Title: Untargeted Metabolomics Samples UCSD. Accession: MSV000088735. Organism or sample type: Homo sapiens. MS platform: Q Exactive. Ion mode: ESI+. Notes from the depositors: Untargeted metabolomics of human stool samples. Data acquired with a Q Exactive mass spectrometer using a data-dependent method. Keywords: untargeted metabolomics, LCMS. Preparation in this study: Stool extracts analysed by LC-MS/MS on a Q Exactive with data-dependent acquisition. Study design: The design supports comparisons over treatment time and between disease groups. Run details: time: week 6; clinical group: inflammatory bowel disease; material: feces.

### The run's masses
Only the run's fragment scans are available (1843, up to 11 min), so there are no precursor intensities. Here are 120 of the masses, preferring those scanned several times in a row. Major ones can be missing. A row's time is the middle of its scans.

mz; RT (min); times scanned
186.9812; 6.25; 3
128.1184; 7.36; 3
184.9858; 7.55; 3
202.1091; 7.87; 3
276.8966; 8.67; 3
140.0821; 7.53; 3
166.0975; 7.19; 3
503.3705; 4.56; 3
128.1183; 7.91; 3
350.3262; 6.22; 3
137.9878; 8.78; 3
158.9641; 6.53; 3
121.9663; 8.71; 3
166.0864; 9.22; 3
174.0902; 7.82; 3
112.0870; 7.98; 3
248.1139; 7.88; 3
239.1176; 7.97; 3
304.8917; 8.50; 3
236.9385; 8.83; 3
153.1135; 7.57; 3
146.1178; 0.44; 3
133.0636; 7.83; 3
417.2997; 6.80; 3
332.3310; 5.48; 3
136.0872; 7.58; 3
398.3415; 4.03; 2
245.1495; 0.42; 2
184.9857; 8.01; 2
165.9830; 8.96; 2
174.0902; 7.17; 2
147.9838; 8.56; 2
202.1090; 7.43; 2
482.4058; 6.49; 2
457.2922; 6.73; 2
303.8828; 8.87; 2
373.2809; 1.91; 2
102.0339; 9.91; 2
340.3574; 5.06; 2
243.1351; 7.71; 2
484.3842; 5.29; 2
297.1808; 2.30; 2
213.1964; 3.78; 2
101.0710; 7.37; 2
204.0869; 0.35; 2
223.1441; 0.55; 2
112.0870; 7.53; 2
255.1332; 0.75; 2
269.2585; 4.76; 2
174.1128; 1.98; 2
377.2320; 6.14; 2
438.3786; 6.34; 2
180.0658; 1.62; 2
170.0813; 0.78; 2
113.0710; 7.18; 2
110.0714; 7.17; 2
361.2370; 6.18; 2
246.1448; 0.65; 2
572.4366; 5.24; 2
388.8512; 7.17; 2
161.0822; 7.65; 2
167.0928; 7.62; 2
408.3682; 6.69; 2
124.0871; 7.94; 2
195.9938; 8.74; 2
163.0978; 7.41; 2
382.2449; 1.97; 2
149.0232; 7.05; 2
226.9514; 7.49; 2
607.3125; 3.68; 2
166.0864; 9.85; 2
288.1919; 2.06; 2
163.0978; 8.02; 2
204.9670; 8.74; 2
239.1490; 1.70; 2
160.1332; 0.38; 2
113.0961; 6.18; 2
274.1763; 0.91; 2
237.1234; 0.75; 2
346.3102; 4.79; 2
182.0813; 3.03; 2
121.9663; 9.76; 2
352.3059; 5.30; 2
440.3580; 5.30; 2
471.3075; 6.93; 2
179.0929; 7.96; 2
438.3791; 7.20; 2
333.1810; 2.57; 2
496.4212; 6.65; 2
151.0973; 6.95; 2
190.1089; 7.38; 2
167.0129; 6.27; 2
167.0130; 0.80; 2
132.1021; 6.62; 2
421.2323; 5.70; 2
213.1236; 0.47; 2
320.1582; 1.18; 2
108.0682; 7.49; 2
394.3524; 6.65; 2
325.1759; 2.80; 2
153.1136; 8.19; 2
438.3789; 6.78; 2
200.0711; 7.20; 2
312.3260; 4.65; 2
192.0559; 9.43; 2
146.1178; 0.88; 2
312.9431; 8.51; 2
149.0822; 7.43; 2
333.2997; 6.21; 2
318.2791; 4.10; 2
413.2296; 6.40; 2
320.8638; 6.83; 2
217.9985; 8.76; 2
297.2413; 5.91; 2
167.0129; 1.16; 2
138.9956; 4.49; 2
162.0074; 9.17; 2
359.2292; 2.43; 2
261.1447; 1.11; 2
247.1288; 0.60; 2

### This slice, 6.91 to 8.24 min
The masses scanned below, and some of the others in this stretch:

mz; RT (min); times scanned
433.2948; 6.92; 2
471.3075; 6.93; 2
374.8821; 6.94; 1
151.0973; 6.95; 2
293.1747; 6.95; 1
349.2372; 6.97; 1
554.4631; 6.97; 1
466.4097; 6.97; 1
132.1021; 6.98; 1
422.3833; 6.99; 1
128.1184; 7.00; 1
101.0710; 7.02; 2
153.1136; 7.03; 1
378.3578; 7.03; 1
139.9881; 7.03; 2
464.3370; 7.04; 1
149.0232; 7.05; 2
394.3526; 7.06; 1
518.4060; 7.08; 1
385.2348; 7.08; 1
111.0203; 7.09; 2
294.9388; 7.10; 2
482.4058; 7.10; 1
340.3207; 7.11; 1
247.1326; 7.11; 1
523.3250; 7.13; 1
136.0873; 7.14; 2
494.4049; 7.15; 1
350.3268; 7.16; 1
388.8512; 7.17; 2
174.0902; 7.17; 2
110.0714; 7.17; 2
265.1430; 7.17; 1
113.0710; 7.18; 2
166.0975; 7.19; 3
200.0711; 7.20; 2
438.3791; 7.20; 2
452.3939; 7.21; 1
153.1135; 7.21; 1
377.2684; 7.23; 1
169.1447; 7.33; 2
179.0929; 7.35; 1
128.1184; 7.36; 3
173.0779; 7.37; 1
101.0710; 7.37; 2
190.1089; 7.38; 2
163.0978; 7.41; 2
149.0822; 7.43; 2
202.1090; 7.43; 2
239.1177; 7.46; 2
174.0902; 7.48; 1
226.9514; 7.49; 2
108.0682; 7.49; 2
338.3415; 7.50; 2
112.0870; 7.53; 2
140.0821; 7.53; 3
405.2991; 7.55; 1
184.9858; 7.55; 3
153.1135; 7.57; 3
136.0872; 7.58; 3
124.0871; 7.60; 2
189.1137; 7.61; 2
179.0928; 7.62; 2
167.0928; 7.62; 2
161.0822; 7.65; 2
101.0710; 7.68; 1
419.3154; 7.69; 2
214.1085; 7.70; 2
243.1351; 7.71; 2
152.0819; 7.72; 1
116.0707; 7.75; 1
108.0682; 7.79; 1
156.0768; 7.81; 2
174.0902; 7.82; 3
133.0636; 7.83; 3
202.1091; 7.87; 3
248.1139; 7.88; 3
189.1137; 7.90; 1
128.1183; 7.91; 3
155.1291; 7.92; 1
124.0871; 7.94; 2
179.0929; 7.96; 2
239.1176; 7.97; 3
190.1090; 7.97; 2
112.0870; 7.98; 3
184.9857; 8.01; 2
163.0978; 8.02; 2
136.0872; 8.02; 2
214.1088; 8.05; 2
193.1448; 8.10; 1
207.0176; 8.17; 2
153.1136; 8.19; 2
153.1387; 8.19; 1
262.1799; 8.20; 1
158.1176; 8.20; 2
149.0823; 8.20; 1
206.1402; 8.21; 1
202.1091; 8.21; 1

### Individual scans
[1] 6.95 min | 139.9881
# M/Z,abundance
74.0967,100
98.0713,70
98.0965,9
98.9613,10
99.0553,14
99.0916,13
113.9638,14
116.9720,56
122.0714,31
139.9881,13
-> Unassigned.

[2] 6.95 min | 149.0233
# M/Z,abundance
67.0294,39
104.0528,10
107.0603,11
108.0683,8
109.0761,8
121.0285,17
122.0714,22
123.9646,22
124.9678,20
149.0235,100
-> Tentative composition C8H5O3+.

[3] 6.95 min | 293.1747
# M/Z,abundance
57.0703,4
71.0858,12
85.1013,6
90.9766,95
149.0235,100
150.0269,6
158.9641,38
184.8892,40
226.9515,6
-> Likely formula C17H24O4 ([M+H]+, ion C17H25O4+). Some main peaks are unassigned, so the spectrum may be mixed.

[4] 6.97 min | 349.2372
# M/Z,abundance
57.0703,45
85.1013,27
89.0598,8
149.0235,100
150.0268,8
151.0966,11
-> Tentatively 2-O-(8-methylnonyl) 1-O-propyl benzene-1,2-dicarboxylate, CCCOC(=O)c1ccccc1C(=O)OCCCCCCCC(C)C or a related isomer (C21H32O4, [M+H]+).
Fragment ions:
- 151.0966 = C6H15O4+ (loss of C15H18)
- 149.0235 = C8H5O3+
- 85.1013 = C6H13+
- 57.0703 = C4H9+

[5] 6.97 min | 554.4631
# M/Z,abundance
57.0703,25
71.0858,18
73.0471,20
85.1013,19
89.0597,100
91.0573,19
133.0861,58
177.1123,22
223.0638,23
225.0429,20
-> Likely formula C29H60O8 ([M+NH4]+, ion C29H64NO8+). Class: Organooxygen compounds.
Possible structures for C29H60O8 [M+NH4]+ (probability):
- CCCCCCCCCCCCCCCOCCOCCOCCOCCOCCOCCOCCO, p=0.42
- something else, p=0.58
Fragment ions:
- 85.1013 = C6H13+
- 71.0858 = C5H11+
- 57.0703 = C4H9+

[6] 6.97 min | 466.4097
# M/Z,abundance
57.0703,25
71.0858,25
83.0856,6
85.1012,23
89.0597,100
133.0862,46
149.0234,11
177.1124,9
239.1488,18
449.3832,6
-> Tentatively CCCCCCCCCCCCCCCOCCOCCOCCOCCOCCO or a related isomer (C25H52O6, [M+NH4]+).
Fragment ions:
- 449.3832 = C25H53O6+ (loss of NH3)
- 239.1488 = C10H23O6+
- 85.1012 = C6H13+
- 83.0856 = C6H11+
- 71.0858 = C5H11+
- 57.0703 = C4H9+

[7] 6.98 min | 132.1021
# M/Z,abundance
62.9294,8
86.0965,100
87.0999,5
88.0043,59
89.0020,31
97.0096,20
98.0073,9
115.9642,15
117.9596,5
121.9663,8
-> Likely formula C6H13NO2 ([M+H]+, ion C6H14NO2+). Some main peaks are unassigned, so the spectrum may be mixed.

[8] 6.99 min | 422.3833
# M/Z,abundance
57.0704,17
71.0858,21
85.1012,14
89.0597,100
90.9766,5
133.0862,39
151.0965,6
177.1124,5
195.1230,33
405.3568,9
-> Tentatively 2-[2-[2-(2-pentadecoxyethoxy)ethoxy]ethoxy]ethanol, CCCCCCCCCCCCCCCOCCOCCOCCOCCO or a related isomer (C23H48O5, [M+NH4]+).
Fragment ions:
- 405.3568 = C23H49O5+ (loss of NH3)
- 195.1230 = C8H19O5+
- 151.0965 = C6H15O4+
- 85.1012 = C6H13+
- 71.0858 = C5H11+
- 57.0704 = C4H9+

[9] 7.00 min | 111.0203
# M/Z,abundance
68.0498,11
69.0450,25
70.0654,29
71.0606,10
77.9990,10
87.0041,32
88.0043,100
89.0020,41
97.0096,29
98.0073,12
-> Unassigned.

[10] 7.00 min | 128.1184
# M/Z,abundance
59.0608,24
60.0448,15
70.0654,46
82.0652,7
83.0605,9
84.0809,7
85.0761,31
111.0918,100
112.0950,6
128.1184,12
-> Ion formula C6H14N3+; adduct and structure open.
Possible structures for C6H13N3 [M+H]+ (probability):
- 2-(2-methyl-4,5-dihydroimidazol-1-yl)ethanamine, CC1=NCCN1CCN, p=0.10
- something else, p=0.90
Fragment ions:
- 128.1184 = precursor
- 111.0918 = C6H11N2+ (loss of NH3)
- 85.0761 = C4H9N2+ (loss of C2H5N)
- 84.0809 = C5H10N+ (loss of CH4N2)
- 83.0605 = C4H7N2+ (loss of C2H7N)
- 82.0652 = C5H8N+ (loss of CH6N2)
- 70.0654 = C4H8N+ (loss of C2H6N2)
- 59.0608 = C2H7N2+ (loss of C4H7N)

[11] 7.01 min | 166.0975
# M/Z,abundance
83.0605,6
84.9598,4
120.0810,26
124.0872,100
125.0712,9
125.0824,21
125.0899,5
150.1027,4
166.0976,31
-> Likely formula C8H11N3O ([M+H]+, ion C8H12N3O+).
Possible structures for C8H11N3O [M+H]+ (probability):
- N-(2,5-dimethylpyrimidin-4-yl)acetamide, CC(=O)Nc1nc(C)ncc1C (in silico), p=0.09
- CC(=O)Nc1cnc(C)nc1C (in silico), p=0.04
- CC(=O)Nc1nc(C)cnc1C (in silico), p=0.04
- something else, p=0.83
Fragment ions:
- 166.0976 = precursor
- 125.0712 = C6H9N2O+ (loss of C2H3N)
- 124.0872 = C6H10N3+ (loss of C2H2O)
- 83.0605 = C4H7N2+ (loss of C4H5NO)

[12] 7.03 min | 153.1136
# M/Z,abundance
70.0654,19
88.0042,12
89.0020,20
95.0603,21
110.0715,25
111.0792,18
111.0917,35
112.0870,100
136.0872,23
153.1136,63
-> Ion formula C7H13N4+; adduct and structure open.
Fragment ions:
- 153.1136 = precursor
- 136.0872 = C7H10N3+ (loss of NH3)
- 112.0870 = C5H10N3+ (loss of C2H3N)
- 111.0917 = C6H11N2+ (loss of CH2N2)
- 110.0715 = C5H8N3+ (loss of C2H5N)
- 95.0603 = C5H7N2+ (loss of C2H6N2)
- 70.0654 = C4H8N+ (loss of C3H5N3)

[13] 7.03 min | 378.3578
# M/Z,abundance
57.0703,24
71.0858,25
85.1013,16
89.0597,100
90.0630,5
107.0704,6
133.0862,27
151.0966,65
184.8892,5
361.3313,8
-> Likely formula C21H44O4 ([M+NH4]+, ion C21H48NO4+).
Fragment ions:
- 361.3313 = C21H45O4+ (loss of NH3)
- 151.0966 = C6H15O4+
- 107.0704 = C4H11O3+
- 85.1013 = C6H13+
- 71.0858 = C5H11+
- 57.0703 = C4H9+

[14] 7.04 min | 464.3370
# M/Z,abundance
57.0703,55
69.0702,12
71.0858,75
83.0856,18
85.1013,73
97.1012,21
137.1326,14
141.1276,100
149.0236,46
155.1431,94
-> Tentative composition C27H46NO5+.
Fragment ions:
- 155.1431 = C10H19O+
- 149.0236 = C8H5O3+
- 141.1276 = C9H17O+
- 137.1326 = C10H17+
- 97.1012 = C7H13+
- 85.1013 = C6H13+
- 83.0856 = C6H11+
- 71.0858 = C5H11+
- 69.0702 = C5H9+
- 57.0703 = C4H9+

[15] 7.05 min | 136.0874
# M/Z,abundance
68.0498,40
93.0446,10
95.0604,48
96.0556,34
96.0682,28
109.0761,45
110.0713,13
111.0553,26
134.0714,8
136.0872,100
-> Ion formula C7H10N3+; adduct and structure open.
Fragment ions:
- 136.0872 = precursor
- 110.0713 = C5H8N3+ (loss of C2H2)
- 109.0761 = C6H9N2+ (loss of HCN)
- 96.0556 = C4H6N3+ (loss of C3H4)
- 95.0604 = C5H7N2+ (loss of C2H3N)
- 93.0446 = C5H5N2+ (loss of C2H5N)
- 68.0498 = C4H6N+ (loss of C3H4N2)

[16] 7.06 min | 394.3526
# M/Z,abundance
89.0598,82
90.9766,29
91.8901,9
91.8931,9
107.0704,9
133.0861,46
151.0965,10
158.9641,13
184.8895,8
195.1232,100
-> Likely formula C21H44O5 ([M+NH4]+, ion C21H48NO5+).
Possible structures for C21H44O5 [M+NH4]+ (probability):
- 2-[2-[2-(2-tridecoxyethoxy)ethoxy]ethoxy]ethanol, CCCCCCCCCCCCCOCCOCCOCCOCCO, p=0.13
- 2-[2-[2-(2-tridecan-7-yloxyethoxy)ethoxy]ethoxy]ethanol, CCCCCCC(CCCCCC)OCCOCCOCCOCCO, p=0.06
- CCCCCCCCCCCC(C)OCCOCCOCCOCCO (in silico), p=0.04
- something else, p=0.77
Fragment ions:
- 195.1232 = C8H19O5+ (loss of C13H29N)
- 151.0965 = C6H15O4+
- 107.0704 = C4H11O3+

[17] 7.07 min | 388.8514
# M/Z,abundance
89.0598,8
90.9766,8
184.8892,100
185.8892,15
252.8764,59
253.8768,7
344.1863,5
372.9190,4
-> Reads as inorganic or metal-containing ion.

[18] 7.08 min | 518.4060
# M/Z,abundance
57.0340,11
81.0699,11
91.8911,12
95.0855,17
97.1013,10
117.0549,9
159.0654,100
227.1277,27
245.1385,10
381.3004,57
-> Small ions: 159.0654 C7H11O4+, 117.0549 C5H9O3+, 97.1013 C7H13+, 95.0855 C7H11+, 81.0699 C6H9+, 57.0340 C3H5O+. Tentative formulas, best first: C28H56NO7+, score 0.27.

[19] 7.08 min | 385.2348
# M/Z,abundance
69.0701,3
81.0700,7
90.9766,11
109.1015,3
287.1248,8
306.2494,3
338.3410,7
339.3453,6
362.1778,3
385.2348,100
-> Small ions: 109.1015 C8H13+, 81.0700 C6H9+, 69.0701 C5H9+.

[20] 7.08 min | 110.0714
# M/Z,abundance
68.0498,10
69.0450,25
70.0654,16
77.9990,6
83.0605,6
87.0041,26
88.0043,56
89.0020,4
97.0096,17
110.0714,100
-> Ion formula C5H8N3+; adduct and structure open. This scan alone may not settle the call.

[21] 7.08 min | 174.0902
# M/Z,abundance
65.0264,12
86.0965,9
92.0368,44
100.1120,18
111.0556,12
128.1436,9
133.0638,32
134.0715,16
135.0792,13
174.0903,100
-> Small ions: 134.0715 C7H8N3+, 100.1120 C6H14N+, 86.0965 C5H12N+. Commonly read as 86.0965 (leucine or isoleucine immonium), though other structures fit.

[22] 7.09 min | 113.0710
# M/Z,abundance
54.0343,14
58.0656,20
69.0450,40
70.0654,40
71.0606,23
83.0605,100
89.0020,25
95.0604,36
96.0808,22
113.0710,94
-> Likely formula C5H8N2O ([M+H]+, ion C5H9N2O+).
Fragment ions:
- 113.0710 = precursor
- 95.0604 = C5H7N2+ (loss of H2O)
- 83.0605 = C4H7N2+ (loss of CH2O)
- 71.0606 = C3H7N2+ (loss of C2H2O)
- 70.0654 = C4H8N+ (loss of HNCO)
- 69.0450 = C3H5N2+ (loss of C2H4O)
- 58.0656 = C3H8N+ (loss of C2HNO)
- 54.0343 = C3H4N+ (loss of C2H5NO)

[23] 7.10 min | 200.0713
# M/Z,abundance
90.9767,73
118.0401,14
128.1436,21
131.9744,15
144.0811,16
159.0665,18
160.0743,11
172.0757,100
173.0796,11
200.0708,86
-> Precursor loses CO to 172.0757. Small ions: 144.0811 C10H10N+.

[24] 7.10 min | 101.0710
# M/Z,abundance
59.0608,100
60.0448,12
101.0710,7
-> Likely formula C4H8N2O ([M+H]+, ion C4H9N2O+).
Possible structures for C4H8N2O [M+H]+ (probability):
- N-(1-aminoethylidene)acetamide, CC(=O)N=C(C)N, p=0.20
- N-(methyliminomethyl)acetamide, CN=CNC(C)=O, p=0.05
- something else, p=0.75
Fragment ions:
- 101.0710 = precursor
- 60.0448 = C2H6NO+ (loss of C2H3N)
- 59.0608 = C2H7N2+ (loss of C2H2O)

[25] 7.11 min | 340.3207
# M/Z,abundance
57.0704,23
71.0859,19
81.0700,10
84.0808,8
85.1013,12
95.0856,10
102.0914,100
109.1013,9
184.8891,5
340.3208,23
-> Ion formula C21H42NO2+; adduct and structure open.
Fragment ions:
- 340.3208 = precursor
- 109.1013 = C8H13+
- 102.0914 = C5H12NO+
- 95.0856 = C7H11+
- 85.1013 = C6H13+
- 84.0808 = C5H10N+
- 81.0700 = C6H9+
- 71.0859 = C5H11+
- 57.0704 = C4H9+

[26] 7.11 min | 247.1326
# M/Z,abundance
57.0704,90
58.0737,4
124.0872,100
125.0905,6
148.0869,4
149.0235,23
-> Tentative composition C15H19O3+. This ion alone may not settle the call.
Fragment ions:
- 149.0235 = C8H5O3+ (loss of C7H14)
- 57.0704 = C4H9+ (loss of C11H10O3)

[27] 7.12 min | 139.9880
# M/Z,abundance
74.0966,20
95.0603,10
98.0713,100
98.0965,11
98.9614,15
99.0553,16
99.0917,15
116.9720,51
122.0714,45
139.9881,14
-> Unassigned.

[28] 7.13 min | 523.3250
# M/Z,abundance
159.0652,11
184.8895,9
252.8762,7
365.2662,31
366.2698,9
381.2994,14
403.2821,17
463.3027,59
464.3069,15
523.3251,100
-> Likely formula C27H48O8 ([M+Na]+, ion C27H48NaO8+).
Possible structures for C27H48O8 [M+Na]+ (probability):
- 2,3-diacetyloxypropyl 12-acetyloxyoctadecanoate, CCCCCCC(CCCCCCCCCCC(=O)OCC(COC(C)=O)OC(C)=O)OC(C)=O, p=0.18
- 2,3-diacetyloxypropyl 3-acetyloxyoctadecanoate, CCCCCCCCCCCCCCCC(CC(=O)OCC(COC(C)=O)OC(C)=O)OC(C)=O, p=0.16
- CCCCCCCC(CCCCCCCCCC(=O)OCC(COC(C)=O)OC(C)=O)OC(C)=O, p=0.07
- 2,3-diacetyloxypropyl 10-acetyloxyoctadecanoate, CCCCCCCCC(CCCCCCCCC(=O)OCC(COC(C)=O)OC(C)=O)OC(C)=O, p=0.05
- 1,3-diacetyloxypropan-2-yl 12-acetyloxyoctadecanoate, CCCCCCC(CCCCCCCCCCC(=O)OC(COC(C)=O)COC(C)=O)OC(C)=O, p=0.04
- something else, p=0.50
Fragment ions:
- 523.3251 = precursor
- 463.3027 = C25H44NaO6+ (loss of C2H4O2)
- 403.2821 = C23H40NaO4+ (loss of C4H8O4)
- 365.2662 = C20H38NaO4+ (loss of C7H10O4)
- 159.0652 = C7H11O4+

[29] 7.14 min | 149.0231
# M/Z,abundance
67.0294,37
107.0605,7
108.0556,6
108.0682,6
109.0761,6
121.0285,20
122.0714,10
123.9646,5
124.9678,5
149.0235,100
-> Tentative composition C8H5O3+.

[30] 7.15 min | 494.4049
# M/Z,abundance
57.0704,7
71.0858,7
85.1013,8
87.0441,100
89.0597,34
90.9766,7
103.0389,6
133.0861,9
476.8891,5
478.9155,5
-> Likely formula C26H52O7 ([M+NH4]+, ion C26H56NO7+).
Possible structures for C26H52O7 [M+NH4]+ (probability):
- CCCCCCCCCCCCCCCCOCCOCCOCCOCCOCC(=O)O, p=0.15
- something else, p=0.85
Fragment ions:
- 103.0389 = C4H7O3+
- 87.0441 = C4H7O2+
- 85.1013 = C6H13+
- 71.0858 = C5H11+
- 57.0704 = C4H9+

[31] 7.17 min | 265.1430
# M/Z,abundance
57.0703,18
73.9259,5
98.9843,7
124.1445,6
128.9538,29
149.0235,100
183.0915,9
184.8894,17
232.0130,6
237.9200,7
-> Likely formula C15H20O4 ([M+H]+, ion C15H21O4+). Class: Benzene and substituted derivatives.
Fragment ions:
- 149.0235 = C8H5O3+ (loss of C7H16O)
- 57.0703 = C4H9+

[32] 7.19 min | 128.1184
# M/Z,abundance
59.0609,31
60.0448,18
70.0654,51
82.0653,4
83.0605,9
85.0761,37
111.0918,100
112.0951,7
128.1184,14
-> Ion formula C6H14N3+; adduct and structure open.
Possible structures for C6H13N3 [M+H]+ (probability):
- 2-(2-methyl-4,5-dihydroimidazol-1-yl)ethanamine, CC1=NCCN1CCN, p=0.10
- something else, p=0.90
Fragment ions:
- 128.1184 = precursor
- 111.0918 = C6H11N2+ (loss of NH3)
- 85.0761 = C4H9N2+ (loss of C2H5N)
- 83.0605 = C4H7N2+ (loss of C2H7N)
- 82.0653 = C5H8N+ (loss of CH6N2)
- 70.0654 = C4H8N+ (loss of C2H6N2)
- 59.0609 = C2H7N2+ (loss of C4H7N)

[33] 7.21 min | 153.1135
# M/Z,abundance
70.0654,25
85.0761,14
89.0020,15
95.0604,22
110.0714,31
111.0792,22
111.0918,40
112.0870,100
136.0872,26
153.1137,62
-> Ion formula C7H13N4+; adduct and structure open.
Fragment ions:
- 153.1137 = precursor
- 136.0872 = C7H10N3+ (loss of NH3)
- 112.0870 = C5H10N3+ (loss of C2H3N)
- 111.0918 = C6H11N2+ (loss of CH2N2)
- 110.0714 = C5H8N3+ (loss of C2H5N)
- 95.0604 = C5H7N2+ (loss of C2H6N2)
- 85.0761 = C4H9N2+ (loss of C3H4N2)
- 70.0654 = C4H8N+ (loss of C3H5N3)

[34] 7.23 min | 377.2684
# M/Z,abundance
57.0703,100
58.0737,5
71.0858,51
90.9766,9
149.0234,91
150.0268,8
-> Likely formula C23H36O4 ([M+H]+, ion C23H37O4+). Class: Benzene and substituted derivatives.
Possible structures for C23H36O4 [M+H]+ (probability):
- CC(C)CCCCCOC(=O)c1ccccc1C(=O)OCCCCC(C)C (in silico), p=0.12
- something else, p=0.88
Fragment ions:
- 149.0234 = C8H5O3+
- 71.0858 = C5H11+
- 57.0703 = C4H9+

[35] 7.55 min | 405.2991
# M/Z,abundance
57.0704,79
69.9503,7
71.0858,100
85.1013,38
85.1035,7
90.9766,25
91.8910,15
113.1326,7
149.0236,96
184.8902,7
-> Likely formula C25H40O4 ([M+H]+, ion C25H41O4+). Class: Benzene and substituted derivatives.
Possible structures for C25H40O4 [M+H]+ (probability):
- 1-O-heptyl 2-O-(8-methylnonyl) benzene-1,2-dicarboxylate, CCCCCCCOC(=O)c1ccccc1C(=O)OCCCCCCCC(C)C, p=0.20
- CC(C)CCCCCCCOC(=O)c1ccccc1C(=O)OCCCCC(C)C (in silico), p=0.10
- CC(C)CCCCCCOC(=O)c1ccccc1C(=O)OCCCCCC(C)C, p=0.05
- CCCCCCCCCCOC(=O)c1ccccc1C(=O)OC(C(C)C)C(C)C, p=0.04
- something else, p=0.61
Fragment ions:
- 149.0236 = C8H5O3+
- 113.1326 = C8H17+
- 85.1013 = C6H13+
- 71.0858 = C5H11+
- 57.0704 = C4H9+

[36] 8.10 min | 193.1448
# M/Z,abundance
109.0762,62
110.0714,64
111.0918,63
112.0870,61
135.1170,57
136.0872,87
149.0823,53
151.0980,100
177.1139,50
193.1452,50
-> Ion formula C10H17N4+; adduct and structure open. This ion alone may not settle the call.
Fragment ions:
- 193.1452 = precursor
- 151.0980 = C7H11N4+ (loss of C3H6)
- 149.0823 = C7H9N4+ (loss of C3H8)
- 136.0872 = C7H10N3+ (loss of C3H7N)
- 112.0870 = C5H10N3+ (loss of C5H7N)
- 111.0918 = C6H11N2+ (loss of C4H6N2)
- 110.0714 = C5H8N3+ (loss of C5H9N)
- 109.0762 = C6H9N2+ (loss of C4H8N2)

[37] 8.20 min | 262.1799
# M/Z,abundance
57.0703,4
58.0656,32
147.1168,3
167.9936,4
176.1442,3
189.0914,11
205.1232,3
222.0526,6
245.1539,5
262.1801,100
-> Ion formula C16H24NO2+; adduct and structure open.
Fragment ions:
- 262.1801 = precursor
- 245.1539 = C16H21O2+ (loss of NH3)
- 205.1232 = C13H17O2+ (loss of C3H7N)
- 189.0914 = C12H13O2+ (loss of C4H11N)
- 176.1442 = C12H18N+ (loss of C4H6O2)
- 147.1168 = C11H15+ (loss of C5H9NO2)
- 58.0656 = C3H8N+
- 57.0703 = C4H9+

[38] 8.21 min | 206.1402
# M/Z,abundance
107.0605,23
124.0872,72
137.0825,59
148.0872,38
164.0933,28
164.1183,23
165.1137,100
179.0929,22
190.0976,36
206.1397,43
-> Tentative composition C10H16N5+.
Fragment ions:
- 206.1397 = precursor
- 165.1137 = C8H13N4+ (loss of C2H3N)
- 164.1183 = C9H14N3+ (loss of CH2N2)
- 164.0933 = C7H10N5+ (loss of C3H6)
- 148.0872 = C8H10N3+ (loss of C2H6N2)
- 137.0825 = C6H9N4+ (loss of C4H7N)
- 124.0872 = C6H10N3+ (loss of C4H6N2)
- 107.0605 = C6H7N2+ (loss of C4H9N3)

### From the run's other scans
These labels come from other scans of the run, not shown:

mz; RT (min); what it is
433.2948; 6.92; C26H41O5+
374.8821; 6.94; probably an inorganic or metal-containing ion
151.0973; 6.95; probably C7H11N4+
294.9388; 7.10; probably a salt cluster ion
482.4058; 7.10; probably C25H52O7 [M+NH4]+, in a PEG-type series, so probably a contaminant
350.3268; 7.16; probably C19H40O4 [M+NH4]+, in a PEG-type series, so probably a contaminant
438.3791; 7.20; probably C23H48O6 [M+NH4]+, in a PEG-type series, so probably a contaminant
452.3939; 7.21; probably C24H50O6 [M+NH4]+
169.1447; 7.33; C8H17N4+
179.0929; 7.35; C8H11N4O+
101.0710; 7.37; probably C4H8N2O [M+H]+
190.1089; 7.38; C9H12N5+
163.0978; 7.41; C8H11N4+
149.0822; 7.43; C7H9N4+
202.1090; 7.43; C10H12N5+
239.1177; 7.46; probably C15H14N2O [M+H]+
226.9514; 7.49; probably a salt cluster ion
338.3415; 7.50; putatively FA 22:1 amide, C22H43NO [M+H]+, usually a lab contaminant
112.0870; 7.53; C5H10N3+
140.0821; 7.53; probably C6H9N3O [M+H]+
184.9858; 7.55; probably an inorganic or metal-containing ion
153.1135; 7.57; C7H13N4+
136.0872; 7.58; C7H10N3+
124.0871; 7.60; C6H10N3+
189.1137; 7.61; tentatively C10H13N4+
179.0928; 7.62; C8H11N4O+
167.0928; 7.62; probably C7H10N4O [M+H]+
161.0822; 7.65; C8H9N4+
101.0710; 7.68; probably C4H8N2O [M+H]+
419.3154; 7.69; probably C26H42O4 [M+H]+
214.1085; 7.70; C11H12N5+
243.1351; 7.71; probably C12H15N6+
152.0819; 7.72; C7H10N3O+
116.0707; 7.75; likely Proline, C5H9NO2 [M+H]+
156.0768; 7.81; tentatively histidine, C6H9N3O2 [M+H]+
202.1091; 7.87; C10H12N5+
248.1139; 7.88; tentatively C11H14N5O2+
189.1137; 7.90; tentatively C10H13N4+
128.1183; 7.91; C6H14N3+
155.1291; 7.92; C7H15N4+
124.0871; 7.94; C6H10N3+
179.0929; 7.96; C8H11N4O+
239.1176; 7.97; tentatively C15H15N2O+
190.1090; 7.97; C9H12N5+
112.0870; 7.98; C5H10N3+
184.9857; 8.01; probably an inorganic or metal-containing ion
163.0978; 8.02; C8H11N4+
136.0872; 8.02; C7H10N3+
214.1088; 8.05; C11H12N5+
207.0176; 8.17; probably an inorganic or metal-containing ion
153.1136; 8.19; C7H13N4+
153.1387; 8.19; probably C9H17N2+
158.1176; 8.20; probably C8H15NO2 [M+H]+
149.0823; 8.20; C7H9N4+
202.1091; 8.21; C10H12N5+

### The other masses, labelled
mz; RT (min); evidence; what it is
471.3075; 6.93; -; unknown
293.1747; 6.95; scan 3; probably C17H24O4 [M+H]+ (the spectrum may be mixed)
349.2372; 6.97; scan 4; tentatively 2-O-(8-methylnonyl) 1-O-propyl benzene-1,2-dicarboxylate or an isomer, C21H32O4 [M+H]+, usually a lab contaminant
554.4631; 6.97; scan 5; probably C29H60O8 [M+NH4]+
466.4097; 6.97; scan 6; tentatively CCCCCCCCCCCCCCCOCCOCCOCCOCCOCCO or an isomer, C25H52O6 [M+NH4]+, usually a lab contaminant
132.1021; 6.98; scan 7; probably C6H13NO2 [M+H]+ (the spectrum may be mixed)
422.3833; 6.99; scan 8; tentatively 2-[2-[2-(2-pentadecoxyethoxy)ethoxy]ethoxy]ethanol or an isomer, C23H48O5 [M+NH4]+, usually a lab contaminant
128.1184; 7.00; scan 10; C6H14N3+
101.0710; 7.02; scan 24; probably C4H8N2O [M+H]+
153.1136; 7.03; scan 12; C7H13N4+
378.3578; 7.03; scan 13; probably C21H44O4 [M+NH4]+
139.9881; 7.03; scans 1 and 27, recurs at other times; unknown (perhaps background, or a peak's tail)
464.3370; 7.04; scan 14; tentatively C27H46NO5+
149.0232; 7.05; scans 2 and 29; tentatively C8H5O3+
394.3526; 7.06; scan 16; probably C21H44O5 [M+NH4]+, in a PEG-type series, so probably a contaminant
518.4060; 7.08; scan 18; unknown
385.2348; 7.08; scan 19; unknown
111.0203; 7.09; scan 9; unknown
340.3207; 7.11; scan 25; C21H42NO2+
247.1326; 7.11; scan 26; tentatively C15H19O3+
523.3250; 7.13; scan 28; probably C27H48O8 [M+Na]+
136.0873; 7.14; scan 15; C7H10N3+
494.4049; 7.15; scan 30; probably C26H52O7 [M+NH4]+
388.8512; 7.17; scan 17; probably an inorganic or metal-containing ion
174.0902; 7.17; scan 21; unknown
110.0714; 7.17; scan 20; probably C5H8N3+
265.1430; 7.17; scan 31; probably C15H20O4 [M+H]+
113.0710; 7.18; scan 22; probably C5H8N2O [M+H]+
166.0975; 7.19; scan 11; probably C8H11N3O [M+H]+
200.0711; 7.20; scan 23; unknown
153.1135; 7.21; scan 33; C7H13N4+
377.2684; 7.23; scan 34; probably C23H36O4 [M+H]+
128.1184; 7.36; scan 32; C6H14N3+
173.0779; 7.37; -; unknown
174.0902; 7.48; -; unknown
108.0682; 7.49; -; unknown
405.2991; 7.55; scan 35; probably C25H40O4 [M+H]+
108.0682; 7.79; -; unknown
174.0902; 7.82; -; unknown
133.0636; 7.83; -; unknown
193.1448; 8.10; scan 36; probably C10H17N4+
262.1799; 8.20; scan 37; C16H24NO2+
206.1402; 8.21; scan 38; tentatively C10H16N5+